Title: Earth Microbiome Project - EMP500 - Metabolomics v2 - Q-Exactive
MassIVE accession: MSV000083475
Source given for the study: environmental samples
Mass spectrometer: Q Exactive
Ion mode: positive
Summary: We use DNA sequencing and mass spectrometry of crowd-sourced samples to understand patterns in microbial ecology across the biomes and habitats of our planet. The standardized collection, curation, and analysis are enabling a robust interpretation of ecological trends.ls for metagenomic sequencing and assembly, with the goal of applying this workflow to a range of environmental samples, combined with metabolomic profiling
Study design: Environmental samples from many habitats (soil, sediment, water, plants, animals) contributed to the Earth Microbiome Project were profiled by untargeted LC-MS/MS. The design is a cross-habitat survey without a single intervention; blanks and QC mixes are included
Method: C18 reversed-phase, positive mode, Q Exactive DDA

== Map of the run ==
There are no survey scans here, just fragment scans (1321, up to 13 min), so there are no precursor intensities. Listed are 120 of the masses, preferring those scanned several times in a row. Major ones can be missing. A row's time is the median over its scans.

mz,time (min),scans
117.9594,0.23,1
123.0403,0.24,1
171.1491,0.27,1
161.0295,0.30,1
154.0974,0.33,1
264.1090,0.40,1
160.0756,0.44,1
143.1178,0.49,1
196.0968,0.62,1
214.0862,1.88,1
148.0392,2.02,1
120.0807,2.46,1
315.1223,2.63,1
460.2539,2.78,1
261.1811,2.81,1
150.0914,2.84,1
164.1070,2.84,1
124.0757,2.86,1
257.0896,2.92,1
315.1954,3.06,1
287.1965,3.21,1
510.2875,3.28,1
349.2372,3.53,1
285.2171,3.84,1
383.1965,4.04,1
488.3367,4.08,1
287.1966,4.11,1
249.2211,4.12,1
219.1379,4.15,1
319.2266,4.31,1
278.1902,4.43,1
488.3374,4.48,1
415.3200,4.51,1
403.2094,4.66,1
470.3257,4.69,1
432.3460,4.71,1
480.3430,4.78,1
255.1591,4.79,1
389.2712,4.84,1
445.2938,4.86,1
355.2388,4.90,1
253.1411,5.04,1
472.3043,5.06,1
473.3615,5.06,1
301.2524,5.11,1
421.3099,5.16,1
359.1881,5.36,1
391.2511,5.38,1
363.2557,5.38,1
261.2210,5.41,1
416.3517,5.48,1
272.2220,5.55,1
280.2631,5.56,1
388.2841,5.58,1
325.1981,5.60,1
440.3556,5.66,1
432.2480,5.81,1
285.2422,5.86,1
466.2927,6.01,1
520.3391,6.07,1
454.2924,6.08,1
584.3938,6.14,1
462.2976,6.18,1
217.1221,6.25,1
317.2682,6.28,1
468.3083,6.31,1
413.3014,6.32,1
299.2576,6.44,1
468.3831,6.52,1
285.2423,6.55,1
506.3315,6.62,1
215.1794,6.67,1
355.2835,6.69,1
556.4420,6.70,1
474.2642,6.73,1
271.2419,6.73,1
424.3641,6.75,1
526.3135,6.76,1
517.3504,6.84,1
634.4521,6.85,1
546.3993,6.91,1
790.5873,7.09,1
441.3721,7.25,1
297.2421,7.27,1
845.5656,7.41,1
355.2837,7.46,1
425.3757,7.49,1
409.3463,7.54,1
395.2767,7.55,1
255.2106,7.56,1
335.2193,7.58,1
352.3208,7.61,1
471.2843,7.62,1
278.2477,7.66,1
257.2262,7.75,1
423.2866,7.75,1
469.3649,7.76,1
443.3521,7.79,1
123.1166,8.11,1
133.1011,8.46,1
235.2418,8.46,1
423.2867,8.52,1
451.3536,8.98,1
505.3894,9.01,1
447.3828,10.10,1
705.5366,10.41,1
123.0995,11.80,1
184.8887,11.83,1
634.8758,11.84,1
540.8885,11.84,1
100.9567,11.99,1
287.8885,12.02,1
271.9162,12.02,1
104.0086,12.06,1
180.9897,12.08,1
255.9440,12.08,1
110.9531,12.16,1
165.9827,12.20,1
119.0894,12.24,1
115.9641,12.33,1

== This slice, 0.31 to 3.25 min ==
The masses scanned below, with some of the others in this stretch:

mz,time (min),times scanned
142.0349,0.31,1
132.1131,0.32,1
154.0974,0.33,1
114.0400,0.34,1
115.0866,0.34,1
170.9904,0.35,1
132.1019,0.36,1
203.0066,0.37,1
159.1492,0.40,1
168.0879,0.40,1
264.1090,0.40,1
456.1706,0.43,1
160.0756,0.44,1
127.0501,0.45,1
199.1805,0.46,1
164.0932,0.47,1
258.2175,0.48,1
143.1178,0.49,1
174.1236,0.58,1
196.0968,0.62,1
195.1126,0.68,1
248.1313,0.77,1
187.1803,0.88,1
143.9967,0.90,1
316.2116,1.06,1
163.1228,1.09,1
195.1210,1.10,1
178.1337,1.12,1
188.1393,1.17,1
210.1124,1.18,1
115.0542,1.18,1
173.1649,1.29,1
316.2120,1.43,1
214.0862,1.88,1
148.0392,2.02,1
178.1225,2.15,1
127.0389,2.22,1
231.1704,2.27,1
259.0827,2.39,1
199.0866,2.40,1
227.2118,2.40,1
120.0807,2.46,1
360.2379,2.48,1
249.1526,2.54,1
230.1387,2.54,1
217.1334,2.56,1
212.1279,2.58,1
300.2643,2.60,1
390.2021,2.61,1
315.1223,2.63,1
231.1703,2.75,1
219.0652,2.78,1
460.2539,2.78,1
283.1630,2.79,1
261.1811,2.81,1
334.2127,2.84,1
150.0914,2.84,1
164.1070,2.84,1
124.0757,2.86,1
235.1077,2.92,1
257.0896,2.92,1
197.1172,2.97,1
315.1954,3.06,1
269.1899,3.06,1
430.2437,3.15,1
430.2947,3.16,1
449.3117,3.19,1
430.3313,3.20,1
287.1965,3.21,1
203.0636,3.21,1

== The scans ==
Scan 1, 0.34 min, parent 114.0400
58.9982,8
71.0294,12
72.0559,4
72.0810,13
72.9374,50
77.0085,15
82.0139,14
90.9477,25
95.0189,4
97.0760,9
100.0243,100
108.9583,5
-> Probably not a sample metabolite as such: magnesium adduct ion, MgC3H8NO2+. Confidence 0.66.

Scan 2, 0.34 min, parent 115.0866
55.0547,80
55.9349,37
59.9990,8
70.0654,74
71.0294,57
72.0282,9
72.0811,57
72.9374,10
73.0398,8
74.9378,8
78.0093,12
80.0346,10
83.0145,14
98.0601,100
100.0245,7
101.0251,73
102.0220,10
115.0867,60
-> Likely formula C5H10N2O ([M+H]+, ion C5H11N2O+). This scan alone may not settle the call. Confidence 0.81.
Possible structures for C5H10N2O [M+H]+ (probability): pyrrolidine-1-carboxamide, NC(=O)N1CCCC1, p=0.36; 1,3-diazepan-2-one, O=C1NCCCCN1, p=0.10; not listed, p=0.54
Fragment ions: 115.0867 C5H11N2O+ (precursor); 98.0601 C5H8NO+ (NH3 lost); 73.0398 C2H5N2O+ (C3H6 lost); 72.0811 C4H10N+ (HNCO lost); 70.0654 C4H8N+ (CH3NO lost); 55.0547 C4H7+ (CH4N2O lost)

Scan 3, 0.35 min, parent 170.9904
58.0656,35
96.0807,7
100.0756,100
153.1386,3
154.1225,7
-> No confident match or formula.

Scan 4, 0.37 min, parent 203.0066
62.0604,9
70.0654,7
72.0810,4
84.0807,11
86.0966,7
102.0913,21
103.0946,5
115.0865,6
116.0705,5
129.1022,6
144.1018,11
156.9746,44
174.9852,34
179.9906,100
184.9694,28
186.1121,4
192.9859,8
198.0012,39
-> Not annotated.

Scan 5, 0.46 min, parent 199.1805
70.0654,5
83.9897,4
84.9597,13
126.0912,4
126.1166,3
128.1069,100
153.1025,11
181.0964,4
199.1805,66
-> Ion formula probably C11H23N2O+. Confidence 0.68.
Fragment ions: 199.1805 C11H23N2O+ (precursor); 128.1069 C7H14NO+ (C4H9N lost); 126.0912 C7H12NO+ (C4H11N lost); 70.0654 C4H8N+

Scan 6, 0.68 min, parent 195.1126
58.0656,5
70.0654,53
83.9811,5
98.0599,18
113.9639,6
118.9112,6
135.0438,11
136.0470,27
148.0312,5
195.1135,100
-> Tentatively O=C1C2CCCN2C(=O)C2CCCN12 or a related isomer (C10H14N2O2, [M+H]+). Confidence 0.61.
Fragment ions: 195.1135 C10H15N2O2+ (precursor); 135.0438 C8H7O2+ (C2H8N2 lost); 98.0599 C5H8NO+ (C5H7NO lost); 70.0654 C4H8N+; 58.0656 C3H8N+

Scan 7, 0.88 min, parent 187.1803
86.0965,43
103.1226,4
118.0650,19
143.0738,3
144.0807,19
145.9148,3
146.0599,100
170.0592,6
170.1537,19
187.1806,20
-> Likely formula C10H22N2O ([M+H]+, ion C10H23N2O+). Much of the strong signal is not assigned to this ion.

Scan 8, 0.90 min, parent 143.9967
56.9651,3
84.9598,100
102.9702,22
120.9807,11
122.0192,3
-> Likely inorganic or metal-containing ion. Confidence 0.80.

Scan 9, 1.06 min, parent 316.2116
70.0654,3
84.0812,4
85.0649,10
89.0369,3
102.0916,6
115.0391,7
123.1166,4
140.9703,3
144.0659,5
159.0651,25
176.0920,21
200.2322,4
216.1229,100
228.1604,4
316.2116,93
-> Tentatively COC(=O)CCC(=O)OCCN1C(C)(C)CC(O)CC1(C)C (C16H29NO5, [M+H]+). Confidence 0.65.
Possible structures for C16H29NO5 [M+H]+ (probability): COC(=O)CCC(=O)OCCN1C(C)(C)CC(O)CC1(C)C, p=0.65; C=C(CC(=O)OC)OOCCN1C(C)(C)CC(O)CC1(C)C, p=0.06; COC(=O)CCC(=O)OCCN1C(C)(C)CCC(O)C1(C)C, p=0.03; not listed, p=0.26
Fragment ions: 316.2116 C16H30NO5+ (precursor); 216.1229 C10H18NO4+; 176.0920 C7H14NO4+; 159.0651 C7H11O4+; 144.0659 C6H10NO3+; 115.0391 C5H7O3+; 102.0916 C5H12NO+; 85.0649 C5H9O+; 84.0812 C5H10N+

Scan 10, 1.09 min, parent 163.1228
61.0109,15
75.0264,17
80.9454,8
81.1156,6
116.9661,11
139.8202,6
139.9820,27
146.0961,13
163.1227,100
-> Ion formula probably C10H15N2+. This scan alone may not settle the call.

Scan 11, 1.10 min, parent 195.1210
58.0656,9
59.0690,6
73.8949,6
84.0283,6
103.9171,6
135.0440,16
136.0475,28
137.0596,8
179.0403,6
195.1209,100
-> Ion formula probably C11H16NO2+. The selected precursor is its M+1 isotope peak.

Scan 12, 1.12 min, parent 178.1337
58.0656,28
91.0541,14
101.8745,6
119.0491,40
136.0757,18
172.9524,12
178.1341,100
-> Ion formula probably C10H16N3+. This scan alone may not settle the call.

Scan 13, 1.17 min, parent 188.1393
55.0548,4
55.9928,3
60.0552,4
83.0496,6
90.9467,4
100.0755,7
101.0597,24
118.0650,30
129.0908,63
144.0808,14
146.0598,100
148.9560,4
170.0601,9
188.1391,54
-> Composition C8H18N3O2+; not identified further. This scan alone may not settle the call.

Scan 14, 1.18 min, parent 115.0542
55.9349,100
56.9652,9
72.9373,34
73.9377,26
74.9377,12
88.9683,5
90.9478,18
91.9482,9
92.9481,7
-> Likely inorganic or metal-containing ion. Confidence 0.80.

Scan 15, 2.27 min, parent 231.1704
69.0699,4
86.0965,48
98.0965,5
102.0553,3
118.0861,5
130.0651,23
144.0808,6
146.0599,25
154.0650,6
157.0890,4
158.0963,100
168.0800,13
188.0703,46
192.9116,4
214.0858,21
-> Likely formula C11H22N2O3 ([M+H]+, ion C11H23N2O3+). Much of the strong signal is not assigned to this ion.

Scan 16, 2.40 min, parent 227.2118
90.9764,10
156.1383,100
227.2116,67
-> Likely formula C13H26N2O ([M+H]+, ion C13H27N2O+). Confidence 0.71.
Possible structures for C13H26N2O [M+H]+ (probability): CCCCCC(=O)NCCCN1CCCC1 (in silico), p=0.14; not listed, p=0.86
Fragment ions: 227.2116 C13H27N2O+ (precursor); 156.1383 C9H18NO+ (C4H9N lost)

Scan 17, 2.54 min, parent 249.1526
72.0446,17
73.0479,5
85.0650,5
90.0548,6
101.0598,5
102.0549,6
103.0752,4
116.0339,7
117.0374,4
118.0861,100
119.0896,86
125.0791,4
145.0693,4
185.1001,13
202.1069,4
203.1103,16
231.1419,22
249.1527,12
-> Composition C11H22NO5+; not identified further. The selected precursor is its M+1 isotope peak.

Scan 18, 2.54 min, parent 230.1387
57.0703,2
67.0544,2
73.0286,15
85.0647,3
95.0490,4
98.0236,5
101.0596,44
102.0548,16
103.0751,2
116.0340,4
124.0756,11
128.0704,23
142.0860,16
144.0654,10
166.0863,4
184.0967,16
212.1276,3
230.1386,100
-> Tentatively CCOC(=O)CCNC(=O)C(O)C(C)(C)CO (C11H21NO5, [M+H-H2O]+). Confidence 0.62.
Possible structures (probability): CCOC(=O)CCNC(=O)C(O)C(C)(C)CO as [M+H-H2O]+, p=0.62; 2,4-dihydroxy-3,3-dimethyl-N-(3-oxopent-4-enyl)butanamide, C=CC(=O)CCNC(=O)C(O)C(C)(C)CO as [M+H]+, p=0.03; not listed, p=0.35
Fragment ions: 230.1386 C11H20NO4+ (precursor); 212.1276 C11H18NO3+ (H2O lost); 184.0967 C9H14NO3+ (C2H6O lost); 166.0863 C9H12NO2+; 144.0654 C6H10NO3+ (C5H10O lost); 142.0860 C7H12NO2+ (C4H8O2 lost); 128.0704 C6H10NO2+; 124.0756 C7H10NO+; 116.0340 C4H6NO3+; 103.0751 C5H11O2+; 102.0548 C4H8NO2+; 101.0596 C5H9O2+; 98.0236 C4H4NO2+; 95.0490 C6H7O+; 85.0647 C5H9O+; 73.0286 C3H5O2+; 67.0544 C5H7+; 57.0703 C4H9+

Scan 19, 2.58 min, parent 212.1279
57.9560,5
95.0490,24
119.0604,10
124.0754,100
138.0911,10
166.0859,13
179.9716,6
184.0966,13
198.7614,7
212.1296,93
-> Elutes with scan 18, and the two masses fit one molecule, C11H21NO5, as [M+H-H2O]+ there and [M+H-2H2O]+ here. Going by this scan only: Ranked ion formulas (unconfirmed): C11H18NO3+, score 0.86. The first would be C11H17NO3 as [M+H]+. If C11H18NO3+: fragment formulas: 184.0966 C9H14NO3+, 166.0859 C9H12NO2+, 138.0911 C8H12NO+, 124.0754 C7H10NO+, 95.0490 C6H7O+. Precursor loses C2H4 to 184.0966, C2H6O to 166.0859.

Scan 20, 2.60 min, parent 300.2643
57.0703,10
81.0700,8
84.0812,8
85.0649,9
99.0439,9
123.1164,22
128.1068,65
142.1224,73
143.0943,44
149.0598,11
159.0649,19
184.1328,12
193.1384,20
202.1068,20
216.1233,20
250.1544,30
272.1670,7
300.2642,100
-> Composition C16H34N3O2+; not identified further. This scan alone may not settle the call. Confidence 0.90.
Fragment ions: 300.2642 C16H34N3O2+ (precursor); 184.1328 C10H18NO2+; 149.0598 C9H9O2+; 142.1224 C8H16NO+; 128.1068 C7H14NO+; 123.1164 C9H15+; 99.0439 C5H7O2+; 85.0649 C5H9O+; 84.0812 C5H10N+; 81.0700 C6H9+; 57.0703 C4H9+

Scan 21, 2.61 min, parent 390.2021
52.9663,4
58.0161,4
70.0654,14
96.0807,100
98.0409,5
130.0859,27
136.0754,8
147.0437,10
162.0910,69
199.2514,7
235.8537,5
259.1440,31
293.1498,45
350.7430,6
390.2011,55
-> Ion formula probably C20H28N3O5+. Confidence 0.56.
Fragment ions: 390.2011 C20H28N3O5+ (precursor); 293.1498 C15H21N2O4+ (C5H7NO lost); 259.1440 C15H19N2O2+; 162.0910 C10H12NO+; 147.0437 C9H7O2+; 136.0754 C8H10NO+; 130.0859 C6H12NO2+; 96.0807 C6H10N+; 70.0654 C4H8N+

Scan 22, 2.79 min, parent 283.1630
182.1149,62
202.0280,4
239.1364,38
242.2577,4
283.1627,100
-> Likely formula C12H24N2O4 ([M+Na]+, ion C12H24N2NaO4+). Confidence 0.77. Likely class: Carboxylic acids and derivatives.
Fragment ions: 283.1627 C12H24N2NaO4+ (precursor); 239.1364 C10H20N2NaO3+ (C2H4O lost); 182.1149 C8H17NNaO2+

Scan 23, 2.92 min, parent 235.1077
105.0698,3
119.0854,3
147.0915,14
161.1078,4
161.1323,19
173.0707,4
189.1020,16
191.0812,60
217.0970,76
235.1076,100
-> Tentatively 4-(2-hydroxyethyl)-6,7-dimethyl-1H-quinoxaline-2,3-dione, Cc1cc2[nH]c(=O)c(=O)n(CCO)c2cc1C (C12H14N2O3, [M+H]+). Confidence 0.57.
Possible structures for C12H14N2O3 [M+H]+ (probability): 4-(2-hydroxyethyl)-6,7-dimethyl-1H-quinoxaline-2,3-dione, Cc1cc2[nH]c(=O)c(=O)n(CCO)c2cc1C, p=0.57; not listed, p=0.43
Fragment ions: 235.1076 C12H15N2O3+ (precursor); 217.0970 C12H13N2O2+ (H2O lost); 191.0812 C10H11N2O2+ (C2H4O lost); 189.1020 C11H13N2O+ (CH2O2 lost); 173.0707 C10H9N2O+ (C2H6O2 lost); 161.1078 C10H13N2+ (C2H2O3 lost); 147.0915 C9H11N2+ (C3H4O3 lost); 119.0854 C9H11+; 105.0698 C8H9+

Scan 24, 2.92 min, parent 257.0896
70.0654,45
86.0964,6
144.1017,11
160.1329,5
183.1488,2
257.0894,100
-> Appears at about the same time as scan 23, and together they fit one molecule, C12H14N2O3, as [M+H]+ there and [M+Na]+ here. Tentatively 4-(2-hydroxyethyl)-6,7-dimethyl-1H-quinoxaline-2,3-dione, Cc1cc2[nH]c(=O)c(=O)n(CCO)c2cc1C (C12H14N2O3, [M+Na]+). This ion alone may not settle the call. Confidence 0.54.
Fragment ions: 257.0894 C12H14N2NaO3+ (precursor); 70.0654 C4H8N+

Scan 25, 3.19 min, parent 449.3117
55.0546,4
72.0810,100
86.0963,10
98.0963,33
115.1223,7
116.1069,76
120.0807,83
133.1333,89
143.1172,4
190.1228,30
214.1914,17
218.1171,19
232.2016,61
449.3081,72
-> Ranked ion formulas (unconfirmed): C24H41N4O4+, score 0.62. The first would be C24H40N4O4 as [M+H]+. If C24H41N4O4+: peaks explained: 232.2016 C11H26N3O2+, 218.1171 C13H16NO2+, 214.1914 C11H24N3O+, 190.1228 C12H16NO+, 133.1333 C6H17N2O+, 120.0807 C8H10N+, 116.1069 C6H14NO+, 115.1223 C6H15N2+, 98.0963 C6H12N+, 86.0963 C5H12N+, 72.0810 C4H10N+, 55.0546 C4H7+.

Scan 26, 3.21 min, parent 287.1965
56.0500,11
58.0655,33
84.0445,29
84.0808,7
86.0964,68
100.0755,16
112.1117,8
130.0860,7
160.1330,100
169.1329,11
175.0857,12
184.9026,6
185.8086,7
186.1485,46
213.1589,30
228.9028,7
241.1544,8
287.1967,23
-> Ion formula probably C14H27N2O4+. Confidence 0.85.
Fragment ions: 287.1967 C14H27N2O4+ (precursor); 241.1544 C12H21N2O3+ (C2H6O lost); 213.1589 C11H21N2O2+ (C3H6O2 lost); 186.1485 C10H20NO2+; 169.1329 C9H17N2O+; 160.1330 C8H18NO2+; 130.0860 C6H12NO2+; 112.1117 C7H14N+; 100.0755 C5H10NO+; 86.0964 C5H12N+; 84.0808 C5H10N+; 84.0445 C4H6NO+; 58.0655 C3H8N+; 56.0500 C3H6N+

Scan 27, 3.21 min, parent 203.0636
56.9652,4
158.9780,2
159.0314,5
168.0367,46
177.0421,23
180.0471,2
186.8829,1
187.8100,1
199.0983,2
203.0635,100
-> Ion formula probably C11H11N2S+. This scan alone may not settle the call.

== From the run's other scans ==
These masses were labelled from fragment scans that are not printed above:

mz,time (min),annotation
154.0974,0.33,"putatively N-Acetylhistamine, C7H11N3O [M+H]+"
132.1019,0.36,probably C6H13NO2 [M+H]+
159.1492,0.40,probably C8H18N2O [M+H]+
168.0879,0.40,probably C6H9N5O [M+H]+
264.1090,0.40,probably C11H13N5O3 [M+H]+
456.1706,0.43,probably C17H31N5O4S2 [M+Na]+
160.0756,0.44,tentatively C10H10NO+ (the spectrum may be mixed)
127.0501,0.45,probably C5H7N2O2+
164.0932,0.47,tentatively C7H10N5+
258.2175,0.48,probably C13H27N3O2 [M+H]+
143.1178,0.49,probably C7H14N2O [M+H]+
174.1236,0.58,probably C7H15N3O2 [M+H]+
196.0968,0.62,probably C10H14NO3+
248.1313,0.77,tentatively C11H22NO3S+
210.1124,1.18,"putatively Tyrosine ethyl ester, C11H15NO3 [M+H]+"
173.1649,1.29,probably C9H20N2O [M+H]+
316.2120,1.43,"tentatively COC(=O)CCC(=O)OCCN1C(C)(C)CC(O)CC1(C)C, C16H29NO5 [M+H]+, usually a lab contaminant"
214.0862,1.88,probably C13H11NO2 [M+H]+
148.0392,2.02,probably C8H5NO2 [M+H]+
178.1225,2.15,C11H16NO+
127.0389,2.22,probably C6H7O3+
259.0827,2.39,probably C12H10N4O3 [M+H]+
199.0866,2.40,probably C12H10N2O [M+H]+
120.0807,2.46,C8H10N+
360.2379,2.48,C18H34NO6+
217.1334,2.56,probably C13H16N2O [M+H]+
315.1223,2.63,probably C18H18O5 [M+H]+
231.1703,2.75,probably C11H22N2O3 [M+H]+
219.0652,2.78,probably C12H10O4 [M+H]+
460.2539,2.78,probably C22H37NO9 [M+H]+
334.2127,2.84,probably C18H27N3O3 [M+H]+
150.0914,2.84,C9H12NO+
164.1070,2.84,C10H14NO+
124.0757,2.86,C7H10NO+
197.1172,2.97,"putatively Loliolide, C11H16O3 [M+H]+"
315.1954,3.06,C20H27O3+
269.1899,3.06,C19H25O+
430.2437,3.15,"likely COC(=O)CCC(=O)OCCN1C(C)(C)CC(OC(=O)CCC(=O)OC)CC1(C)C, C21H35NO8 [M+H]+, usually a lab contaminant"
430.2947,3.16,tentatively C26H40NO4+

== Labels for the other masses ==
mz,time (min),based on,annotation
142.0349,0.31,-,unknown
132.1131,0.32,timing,probably [M+NH4]+ of the molecule that gives 115.0866 (C5H10N2O)
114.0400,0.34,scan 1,probably a magnesium adduct ion
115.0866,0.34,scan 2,probably C5H10N2O [M+H]+
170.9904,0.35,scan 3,unknown
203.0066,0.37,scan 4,unknown
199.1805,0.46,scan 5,tentatively C11H23N2O+
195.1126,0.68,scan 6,"tentatively O=C1C2CCCN2C(=O)C2CCCN12 or an isomer, C10H14N2O2 [M+H]+"
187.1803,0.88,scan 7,probably C10H22N2O [M+H]+ (the spectrum may be mixed)
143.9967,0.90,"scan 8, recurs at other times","probably an inorganic or metal-containing ion (perhaps background, or a peak's tail)"
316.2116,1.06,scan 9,"tentatively COC(=O)CCC(=O)OCCN1C(C)(C)CC(O)CC1(C)C, C16H29NO5 [M+H]+, usually a lab contaminant"
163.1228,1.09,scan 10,tentatively C10H15N2+
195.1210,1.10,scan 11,perhaps an isotope peak of C11H16NO2+
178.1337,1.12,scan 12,tentatively C10H16N3+
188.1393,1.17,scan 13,probably C8H18N3O2+
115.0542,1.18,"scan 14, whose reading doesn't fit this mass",unknown
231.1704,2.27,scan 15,probably C11H22N2O3 [M+H]+ (the spectrum may be mixed)
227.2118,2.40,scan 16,probably C13H26N2O [M+H]+
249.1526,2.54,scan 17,perhaps an isotope peak of C11H22NO5+
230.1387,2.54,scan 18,"tentatively CCOC(=O)CCNC(=O)C(O)C(C)(C)CO, C11H21NO5 [M+H-H2O]+"
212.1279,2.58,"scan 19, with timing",probably [M+H-2H2O]+ of the molecule that gives 230.1387 (tentatively CCOC(=O)CCNC(=O)C(O)C(C)(C)CO)
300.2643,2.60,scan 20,probably C16H34N3O2+
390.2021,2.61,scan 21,tentatively C20H28N3O5+
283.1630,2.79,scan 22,probably C12H24N2O4 [M+Na]+
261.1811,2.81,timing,probably [M+H]+ of the molecule that gives 283.1630 (C12H24N2O4)
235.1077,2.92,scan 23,"tentatively 4-(2-hydroxyethyl)-6,7-dimethyl-1H-quinoxaline-2,3-dione, C12H14N2O3 [M+H]+"
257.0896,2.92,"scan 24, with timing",probably [M+Na]+ of the molecule that gives 235.1077 (C12H14N2O3)
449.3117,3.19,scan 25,unknown
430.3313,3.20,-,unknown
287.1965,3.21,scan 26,tentatively C14H27N2O4+
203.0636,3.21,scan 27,tentatively C11H11N2S+

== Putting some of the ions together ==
- At 0.34 min, 2 masses probably come from one molecule, C5H10N2O: 115.0866 [M+H]+ and 132.1131 [M+NH4]+.
- At 2.54 min, 2 masses probably come from one molecule, tentatively CCOC(=O)CCNC(=O)C(O)C(C)(C)CO (C11H21NO5): 230.1387 [M+H-H2O]+ and 212.1279 [M+H-2H2O]+.
- At 2.79 min, 2 masses probably come from one molecule, C12H24N2O4: 283.1630 [M+Na]+ and 261.1811 [M+H]+.
- At 2.92 min, 2 masses probably come from one molecule, tentatively 4-(2-hydroxyethyl)-6,7-dimethyl-1H-quinoxaline-2,3-dione (C12H14N2O3): 235.1077 [M+H]+ and 257.0896 [M+Na]+.